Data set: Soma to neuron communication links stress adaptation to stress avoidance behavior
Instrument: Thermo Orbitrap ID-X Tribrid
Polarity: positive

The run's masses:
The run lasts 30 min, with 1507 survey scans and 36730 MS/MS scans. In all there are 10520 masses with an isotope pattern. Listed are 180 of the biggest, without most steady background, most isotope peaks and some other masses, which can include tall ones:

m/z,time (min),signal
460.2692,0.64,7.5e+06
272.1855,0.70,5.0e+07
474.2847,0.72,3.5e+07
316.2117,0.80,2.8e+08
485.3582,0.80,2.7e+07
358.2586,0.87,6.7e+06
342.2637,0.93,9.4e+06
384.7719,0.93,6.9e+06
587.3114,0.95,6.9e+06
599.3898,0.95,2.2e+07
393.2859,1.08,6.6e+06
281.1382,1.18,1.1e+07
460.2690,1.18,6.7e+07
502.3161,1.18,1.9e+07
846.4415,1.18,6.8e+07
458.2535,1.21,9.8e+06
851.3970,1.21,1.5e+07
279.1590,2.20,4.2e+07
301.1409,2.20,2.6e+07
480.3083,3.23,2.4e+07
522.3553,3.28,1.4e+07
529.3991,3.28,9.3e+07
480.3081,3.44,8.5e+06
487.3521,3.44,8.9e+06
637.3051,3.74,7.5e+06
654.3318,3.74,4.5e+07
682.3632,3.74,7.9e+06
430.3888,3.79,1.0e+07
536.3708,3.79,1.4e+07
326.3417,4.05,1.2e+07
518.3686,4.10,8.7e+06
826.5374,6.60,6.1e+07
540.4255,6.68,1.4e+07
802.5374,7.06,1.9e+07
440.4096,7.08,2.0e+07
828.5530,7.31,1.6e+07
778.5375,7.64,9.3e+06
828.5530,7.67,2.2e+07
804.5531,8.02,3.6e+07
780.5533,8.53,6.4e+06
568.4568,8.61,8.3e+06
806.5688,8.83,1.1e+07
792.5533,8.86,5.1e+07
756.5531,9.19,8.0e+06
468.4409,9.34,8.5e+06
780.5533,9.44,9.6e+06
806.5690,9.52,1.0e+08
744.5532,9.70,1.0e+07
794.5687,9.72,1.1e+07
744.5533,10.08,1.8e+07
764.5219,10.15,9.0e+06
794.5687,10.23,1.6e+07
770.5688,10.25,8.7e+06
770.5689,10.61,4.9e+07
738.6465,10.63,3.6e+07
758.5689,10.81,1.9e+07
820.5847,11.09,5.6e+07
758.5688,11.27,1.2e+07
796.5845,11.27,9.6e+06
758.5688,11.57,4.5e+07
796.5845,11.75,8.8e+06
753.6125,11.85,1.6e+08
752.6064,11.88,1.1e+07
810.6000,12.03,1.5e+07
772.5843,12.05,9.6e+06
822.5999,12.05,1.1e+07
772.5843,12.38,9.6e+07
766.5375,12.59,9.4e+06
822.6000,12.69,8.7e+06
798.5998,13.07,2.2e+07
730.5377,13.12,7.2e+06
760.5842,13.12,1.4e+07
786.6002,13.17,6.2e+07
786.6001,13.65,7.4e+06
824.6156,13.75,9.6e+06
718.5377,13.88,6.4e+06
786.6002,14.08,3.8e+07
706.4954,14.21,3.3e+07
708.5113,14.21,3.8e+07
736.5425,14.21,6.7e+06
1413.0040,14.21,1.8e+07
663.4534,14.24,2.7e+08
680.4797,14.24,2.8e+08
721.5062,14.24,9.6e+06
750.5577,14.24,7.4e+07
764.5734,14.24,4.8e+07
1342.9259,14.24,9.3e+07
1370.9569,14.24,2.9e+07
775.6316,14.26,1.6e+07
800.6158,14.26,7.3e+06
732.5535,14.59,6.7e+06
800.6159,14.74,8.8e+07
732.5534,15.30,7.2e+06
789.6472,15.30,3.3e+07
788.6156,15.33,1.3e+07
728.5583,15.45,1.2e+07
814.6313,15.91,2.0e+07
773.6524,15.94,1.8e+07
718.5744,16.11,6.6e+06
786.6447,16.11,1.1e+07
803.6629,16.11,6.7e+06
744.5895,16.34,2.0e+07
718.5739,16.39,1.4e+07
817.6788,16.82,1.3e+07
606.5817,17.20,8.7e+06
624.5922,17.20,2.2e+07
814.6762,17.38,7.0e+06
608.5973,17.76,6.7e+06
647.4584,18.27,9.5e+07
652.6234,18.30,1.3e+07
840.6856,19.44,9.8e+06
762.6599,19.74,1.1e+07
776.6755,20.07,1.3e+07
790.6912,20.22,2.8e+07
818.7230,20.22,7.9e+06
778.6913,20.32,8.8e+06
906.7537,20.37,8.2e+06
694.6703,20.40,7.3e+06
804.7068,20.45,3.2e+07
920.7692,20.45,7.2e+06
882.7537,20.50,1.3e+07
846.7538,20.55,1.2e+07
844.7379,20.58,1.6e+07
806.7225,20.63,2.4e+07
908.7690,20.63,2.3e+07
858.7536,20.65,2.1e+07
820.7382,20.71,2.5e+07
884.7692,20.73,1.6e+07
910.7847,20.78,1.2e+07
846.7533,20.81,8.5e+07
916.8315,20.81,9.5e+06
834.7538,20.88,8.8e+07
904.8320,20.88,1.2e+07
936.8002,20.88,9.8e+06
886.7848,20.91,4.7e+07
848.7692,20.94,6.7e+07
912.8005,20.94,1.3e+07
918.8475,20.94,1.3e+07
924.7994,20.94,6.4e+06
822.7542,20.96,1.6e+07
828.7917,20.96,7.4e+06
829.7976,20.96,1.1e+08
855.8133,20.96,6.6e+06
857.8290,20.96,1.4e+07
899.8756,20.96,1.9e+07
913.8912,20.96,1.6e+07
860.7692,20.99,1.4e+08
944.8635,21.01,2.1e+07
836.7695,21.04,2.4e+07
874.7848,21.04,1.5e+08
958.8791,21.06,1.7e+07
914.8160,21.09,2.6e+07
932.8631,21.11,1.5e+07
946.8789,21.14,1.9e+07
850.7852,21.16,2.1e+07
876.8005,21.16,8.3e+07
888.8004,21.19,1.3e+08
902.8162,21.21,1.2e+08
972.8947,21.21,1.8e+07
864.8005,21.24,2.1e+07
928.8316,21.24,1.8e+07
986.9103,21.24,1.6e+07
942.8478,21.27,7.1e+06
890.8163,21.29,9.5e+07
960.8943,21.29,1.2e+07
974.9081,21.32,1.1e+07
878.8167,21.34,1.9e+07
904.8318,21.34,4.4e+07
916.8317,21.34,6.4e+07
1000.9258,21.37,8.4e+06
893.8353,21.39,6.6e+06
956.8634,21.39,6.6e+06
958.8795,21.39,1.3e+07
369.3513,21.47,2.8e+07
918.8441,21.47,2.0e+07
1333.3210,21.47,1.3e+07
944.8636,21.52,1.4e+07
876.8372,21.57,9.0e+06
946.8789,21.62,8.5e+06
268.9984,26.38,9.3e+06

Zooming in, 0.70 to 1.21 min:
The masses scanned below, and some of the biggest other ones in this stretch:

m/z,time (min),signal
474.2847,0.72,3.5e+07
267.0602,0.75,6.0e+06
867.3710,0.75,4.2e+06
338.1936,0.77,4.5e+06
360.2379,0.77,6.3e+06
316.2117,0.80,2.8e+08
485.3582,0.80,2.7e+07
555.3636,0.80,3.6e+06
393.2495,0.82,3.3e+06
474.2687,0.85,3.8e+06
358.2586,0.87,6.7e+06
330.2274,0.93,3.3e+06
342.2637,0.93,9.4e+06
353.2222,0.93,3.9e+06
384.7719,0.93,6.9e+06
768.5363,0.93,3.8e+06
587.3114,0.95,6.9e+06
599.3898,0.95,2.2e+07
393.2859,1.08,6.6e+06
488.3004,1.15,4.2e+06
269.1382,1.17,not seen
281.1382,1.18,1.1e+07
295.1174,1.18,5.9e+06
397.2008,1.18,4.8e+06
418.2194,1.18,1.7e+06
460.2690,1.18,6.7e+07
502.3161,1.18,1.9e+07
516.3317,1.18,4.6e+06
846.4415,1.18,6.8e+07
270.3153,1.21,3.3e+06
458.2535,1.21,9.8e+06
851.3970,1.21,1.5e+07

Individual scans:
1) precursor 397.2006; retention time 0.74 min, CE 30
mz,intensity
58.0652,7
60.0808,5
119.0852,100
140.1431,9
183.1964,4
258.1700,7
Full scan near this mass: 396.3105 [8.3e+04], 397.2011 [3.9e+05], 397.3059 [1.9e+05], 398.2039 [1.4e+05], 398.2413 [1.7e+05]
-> The ion is C24H29O5+. A better scan would help confirm this. Confidence 0.94.
Annotated peaks:
- 119.0852 C9H11+
Ranked candidates for C24H30O6 [M+H-H2O]+:
- Dimethyldibenzylidene sorbitol, Cc1ccc(C2OC3COC(c4ccc(C)c(C)c4)OC3C(C(O)CO)O2)cc1C, p=0.17
- Cc1ccc(C)c(C2OC3COC(c4cc(C)ccc4C)OC3C(C(O)CO)O2)c1, p=0.06
- none of these, p=0.77

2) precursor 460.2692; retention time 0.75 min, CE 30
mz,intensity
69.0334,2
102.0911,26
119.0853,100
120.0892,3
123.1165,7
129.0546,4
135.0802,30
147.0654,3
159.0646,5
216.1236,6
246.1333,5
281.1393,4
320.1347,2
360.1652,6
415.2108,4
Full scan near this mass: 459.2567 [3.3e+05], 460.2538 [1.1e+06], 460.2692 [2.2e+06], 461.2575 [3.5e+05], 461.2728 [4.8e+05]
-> Low-mass fragments fit 135.0802 C9H11O+, 123.1165 C9H15+, 119.0853 C9H11+, 102.0911 C5H12NO+.

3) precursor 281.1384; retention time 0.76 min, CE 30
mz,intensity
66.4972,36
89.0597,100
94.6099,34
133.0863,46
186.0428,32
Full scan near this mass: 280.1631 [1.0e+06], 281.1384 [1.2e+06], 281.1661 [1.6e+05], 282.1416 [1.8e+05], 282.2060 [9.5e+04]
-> Tentative composition C15H21O5+. Confidence 0.82.
Annotated peaks:
- 133.0863 C6H13O3+
- 89.0597 C4H9O2+

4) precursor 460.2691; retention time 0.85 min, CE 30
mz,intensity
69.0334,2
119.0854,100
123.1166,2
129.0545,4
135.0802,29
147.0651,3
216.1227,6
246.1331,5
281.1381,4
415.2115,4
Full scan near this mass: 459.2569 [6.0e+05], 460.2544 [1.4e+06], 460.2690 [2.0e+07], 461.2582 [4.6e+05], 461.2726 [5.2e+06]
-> The ion is best explained as C26H38NO6+.
Annotated peaks:
- 246.1331 C11H20NO5+
- 216.1227 C10H18NO4+
- 135.0802 C9H11O+
- 129.0545 C6H9O3+
- 119.0854 C9H11+

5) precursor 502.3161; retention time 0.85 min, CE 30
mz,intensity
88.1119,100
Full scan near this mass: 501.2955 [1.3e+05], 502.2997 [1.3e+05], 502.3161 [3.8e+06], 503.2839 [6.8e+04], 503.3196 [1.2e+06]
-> Formula only (level 4): ion C29H44NO6+; adduct uncertain.

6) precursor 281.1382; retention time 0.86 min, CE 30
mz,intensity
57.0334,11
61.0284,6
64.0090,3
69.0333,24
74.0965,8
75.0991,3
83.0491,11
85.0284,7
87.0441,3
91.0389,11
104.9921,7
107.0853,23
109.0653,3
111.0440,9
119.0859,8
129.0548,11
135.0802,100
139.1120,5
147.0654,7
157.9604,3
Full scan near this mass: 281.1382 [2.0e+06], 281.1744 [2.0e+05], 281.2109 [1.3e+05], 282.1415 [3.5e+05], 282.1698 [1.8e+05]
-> The ion is C15H21O5+. Confidence 1.00.
Annotated peaks:
- 147.0654 C6H11O4+
- 139.1120 C9H15O+
- 135.0802 C9H11O+
- 129.0548 C6H9O3+
- 119.0859 C9H11+
- 111.0440 C6H7O2+
- 107.0853 C8H11+
- 91.0389 C3H7O3+
- 85.0284 C4H5O2+
- 83.0491 C5H7O+
- 69.0333 C4H5O+
- 61.0284 C2H5O2+
- 57.0334 C3H5O+
Ranked candidates for C15H22O6 [M+H-H2O]+:
- Cc1ccc(C2OC(CO)C(O)C(C(O)CO)O2)cc1C, p=0.27
- Cc1ccc(C2OCC(O)C(C(O)C(O)CO)O2)cc1C, p=0.09
- Cc1ccc(C2OCC(O)C(C(O)C(O)CO)O2)c(C)c1, p=0.07
- none of these, p=0.57

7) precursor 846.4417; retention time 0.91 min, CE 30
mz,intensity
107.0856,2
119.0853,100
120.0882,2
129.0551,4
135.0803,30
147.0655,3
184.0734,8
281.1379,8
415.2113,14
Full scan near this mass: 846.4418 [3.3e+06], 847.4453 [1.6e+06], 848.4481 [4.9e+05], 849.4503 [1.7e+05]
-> Tentative composition C48H64NO12+. This ion alone may not settle the call. Confidence 0.69.
Annotated peaks:
- 415.2113 C24H31O6+
- 281.1379 C15H21O5+
- 135.0803 C9H11O+
- 119.0853 C9H11+

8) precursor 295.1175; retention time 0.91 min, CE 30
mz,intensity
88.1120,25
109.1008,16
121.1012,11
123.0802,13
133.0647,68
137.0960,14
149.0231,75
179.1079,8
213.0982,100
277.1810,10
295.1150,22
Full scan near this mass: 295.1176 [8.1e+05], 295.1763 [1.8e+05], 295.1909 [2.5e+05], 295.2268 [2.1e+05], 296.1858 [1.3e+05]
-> Tentative composition C15H19O6+. A better scan would help confirm this. Confidence 0.81. The spectrum may be mixed.
Annotated peaks:
- 295.1150 C15H19O6+ (precursor)
- 149.0231 C8H5O3+
- 137.0960 C9H13O+
- 133.0647 C9H9O+
- 123.0802 C8H11O+
- 121.1012 C9H13+
- 109.1008 C8H13+

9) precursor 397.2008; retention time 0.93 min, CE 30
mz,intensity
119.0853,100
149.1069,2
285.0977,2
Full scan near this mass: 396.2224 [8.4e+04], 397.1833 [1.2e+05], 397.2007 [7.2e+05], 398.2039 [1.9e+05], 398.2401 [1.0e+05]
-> The ion is C24H29O5+. A better scan would help confirm this. Confidence 0.94.
Annotated peaks:
- 119.0853 C9H11+
Ranked candidates for C24H30O6 [M+H-H2O]+:
- Dimethyldibenzylidene sorbitol, Cc1ccc(C2OC3COC(c4ccc(C)c(C)c4)OC3C(C(O)CO)O2)cc1C, p=0.17
- Cc1ccc(C)c(C2OC3COC(c4cc(C)ccc4C)OC3C(C(O)CO)O2)c1, p=0.06
- none of these, p=0.77

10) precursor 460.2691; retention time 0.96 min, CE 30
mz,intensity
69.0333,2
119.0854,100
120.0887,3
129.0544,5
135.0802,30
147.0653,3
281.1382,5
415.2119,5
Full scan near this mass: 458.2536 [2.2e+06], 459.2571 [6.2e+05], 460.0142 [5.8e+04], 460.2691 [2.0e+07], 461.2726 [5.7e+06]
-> Precursor ion composition C26H38NO6+; no structure assigned.
Annotated peaks:
- 415.2119 C24H31O6+
- 281.1382 C15H21O5+
- 135.0802 C9H11O+
- 129.0544 C6H9O3+
- 119.0854 C9H11+

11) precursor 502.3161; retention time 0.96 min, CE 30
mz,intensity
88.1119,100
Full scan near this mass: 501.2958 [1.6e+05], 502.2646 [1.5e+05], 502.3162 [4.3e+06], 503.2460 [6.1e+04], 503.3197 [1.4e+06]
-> Precursor ion composition C29H44NO6+; no structure assigned.

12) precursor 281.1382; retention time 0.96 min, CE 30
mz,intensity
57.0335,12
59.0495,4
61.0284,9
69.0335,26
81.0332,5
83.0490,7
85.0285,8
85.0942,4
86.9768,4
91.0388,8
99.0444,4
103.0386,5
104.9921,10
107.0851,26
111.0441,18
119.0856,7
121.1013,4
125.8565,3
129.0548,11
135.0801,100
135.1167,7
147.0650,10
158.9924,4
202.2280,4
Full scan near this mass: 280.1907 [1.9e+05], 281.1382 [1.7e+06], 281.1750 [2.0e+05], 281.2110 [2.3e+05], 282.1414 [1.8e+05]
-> The ion is C15H21O5+. Confidence 1.00.
Annotated peaks:
- 147.0650 C6H11O4+
- 135.1167 C10H15+
- 135.0801 C9H11O+
- 129.0548 C6H9O3+
- 119.0856 C9H11+
- 111.0441 C6H7O2+
- 107.0851 C8H11+
- 103.0386 C4H7O3+
- 91.0388 C3H7O3+
- 85.0285 C4H5O2+
- 83.0490 C5H7O+
- 81.0332 C5H5O+
- 69.0335 C4H5O+
- 61.0284 C2H5O2+
- 57.0335 C3H5O+
Ranked candidates for C15H22O6 [M+H-H2O]+:
- Cc1ccc(C2OC(CO)C(O)C(C(O)CO)O2)cc1C, p=0.27
- Cc1ccc(C2OCC(O)C(C(O)C(O)CO)O2)cc1C, p=0.09
- Cc1ccc(C2OCC(O)C(C(O)C(O)CO)O2)c(C)c1, p=0.07
- none of these, p=0.57

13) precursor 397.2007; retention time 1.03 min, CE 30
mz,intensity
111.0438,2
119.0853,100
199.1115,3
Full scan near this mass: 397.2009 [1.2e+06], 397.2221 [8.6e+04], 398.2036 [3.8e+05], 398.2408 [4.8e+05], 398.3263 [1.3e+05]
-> The ion is C24H29O5+. Confidence 0.96.
Annotated peaks:
- 119.0853 C9H11+

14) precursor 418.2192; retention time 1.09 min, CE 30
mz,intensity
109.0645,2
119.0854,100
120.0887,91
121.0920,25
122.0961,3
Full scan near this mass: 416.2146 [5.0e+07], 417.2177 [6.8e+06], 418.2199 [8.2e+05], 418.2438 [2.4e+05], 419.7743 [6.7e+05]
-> Low-mass fragments fit 119.0854 C9H11+. Ranked ion formulas (unconfirmed): C19H36N3O3S2+, score 0.18.

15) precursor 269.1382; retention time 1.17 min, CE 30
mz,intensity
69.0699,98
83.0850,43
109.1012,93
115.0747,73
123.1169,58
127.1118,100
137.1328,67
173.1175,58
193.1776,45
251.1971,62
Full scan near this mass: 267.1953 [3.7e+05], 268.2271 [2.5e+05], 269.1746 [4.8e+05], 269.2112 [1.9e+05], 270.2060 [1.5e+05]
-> Tentative composition C14H21O5+. Confidence 0.65.
Annotated peaks:
- 173.1175 C9H17O3+
- 137.1328 C10H17+
- 127.1118 C8H15O+
- 123.1169 C9H15+
- 115.0747 C6H11O2+
- 109.1012 C8H13+
- 83.0850 C6H11+
- 69.0699 C5H9+

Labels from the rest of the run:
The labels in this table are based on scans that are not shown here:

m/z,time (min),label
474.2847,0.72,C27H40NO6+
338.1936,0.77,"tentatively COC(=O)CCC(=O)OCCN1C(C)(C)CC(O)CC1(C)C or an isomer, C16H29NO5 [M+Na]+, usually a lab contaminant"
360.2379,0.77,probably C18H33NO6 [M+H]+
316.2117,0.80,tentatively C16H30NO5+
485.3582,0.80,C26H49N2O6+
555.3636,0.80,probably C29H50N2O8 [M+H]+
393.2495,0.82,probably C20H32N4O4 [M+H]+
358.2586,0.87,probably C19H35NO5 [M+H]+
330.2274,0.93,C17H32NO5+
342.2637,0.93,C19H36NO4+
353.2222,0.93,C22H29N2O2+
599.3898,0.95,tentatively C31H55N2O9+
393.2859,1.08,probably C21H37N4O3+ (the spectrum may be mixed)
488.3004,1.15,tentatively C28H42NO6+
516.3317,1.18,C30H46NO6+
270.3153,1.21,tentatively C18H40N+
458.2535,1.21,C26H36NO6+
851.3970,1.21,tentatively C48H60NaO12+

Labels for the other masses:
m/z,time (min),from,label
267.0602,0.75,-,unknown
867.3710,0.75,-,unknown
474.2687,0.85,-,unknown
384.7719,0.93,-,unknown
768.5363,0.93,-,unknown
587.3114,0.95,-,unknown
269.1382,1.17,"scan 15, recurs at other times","tentatively C14H21O5+ (not in the survey scan, so doubtful) (perhaps background, or a peak's tail)"
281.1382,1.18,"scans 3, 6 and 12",tentatively C15H21O5+
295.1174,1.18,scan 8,tentatively C15H19O6+ (the spectrum may be mixed)
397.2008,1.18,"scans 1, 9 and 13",probably C24H29O5+
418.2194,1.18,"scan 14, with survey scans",probably an isotope peak of 415.2113
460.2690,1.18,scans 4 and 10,C26H38NO6+
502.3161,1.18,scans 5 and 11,C29H44NO6+
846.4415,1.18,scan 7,tentatively C48H64NO12+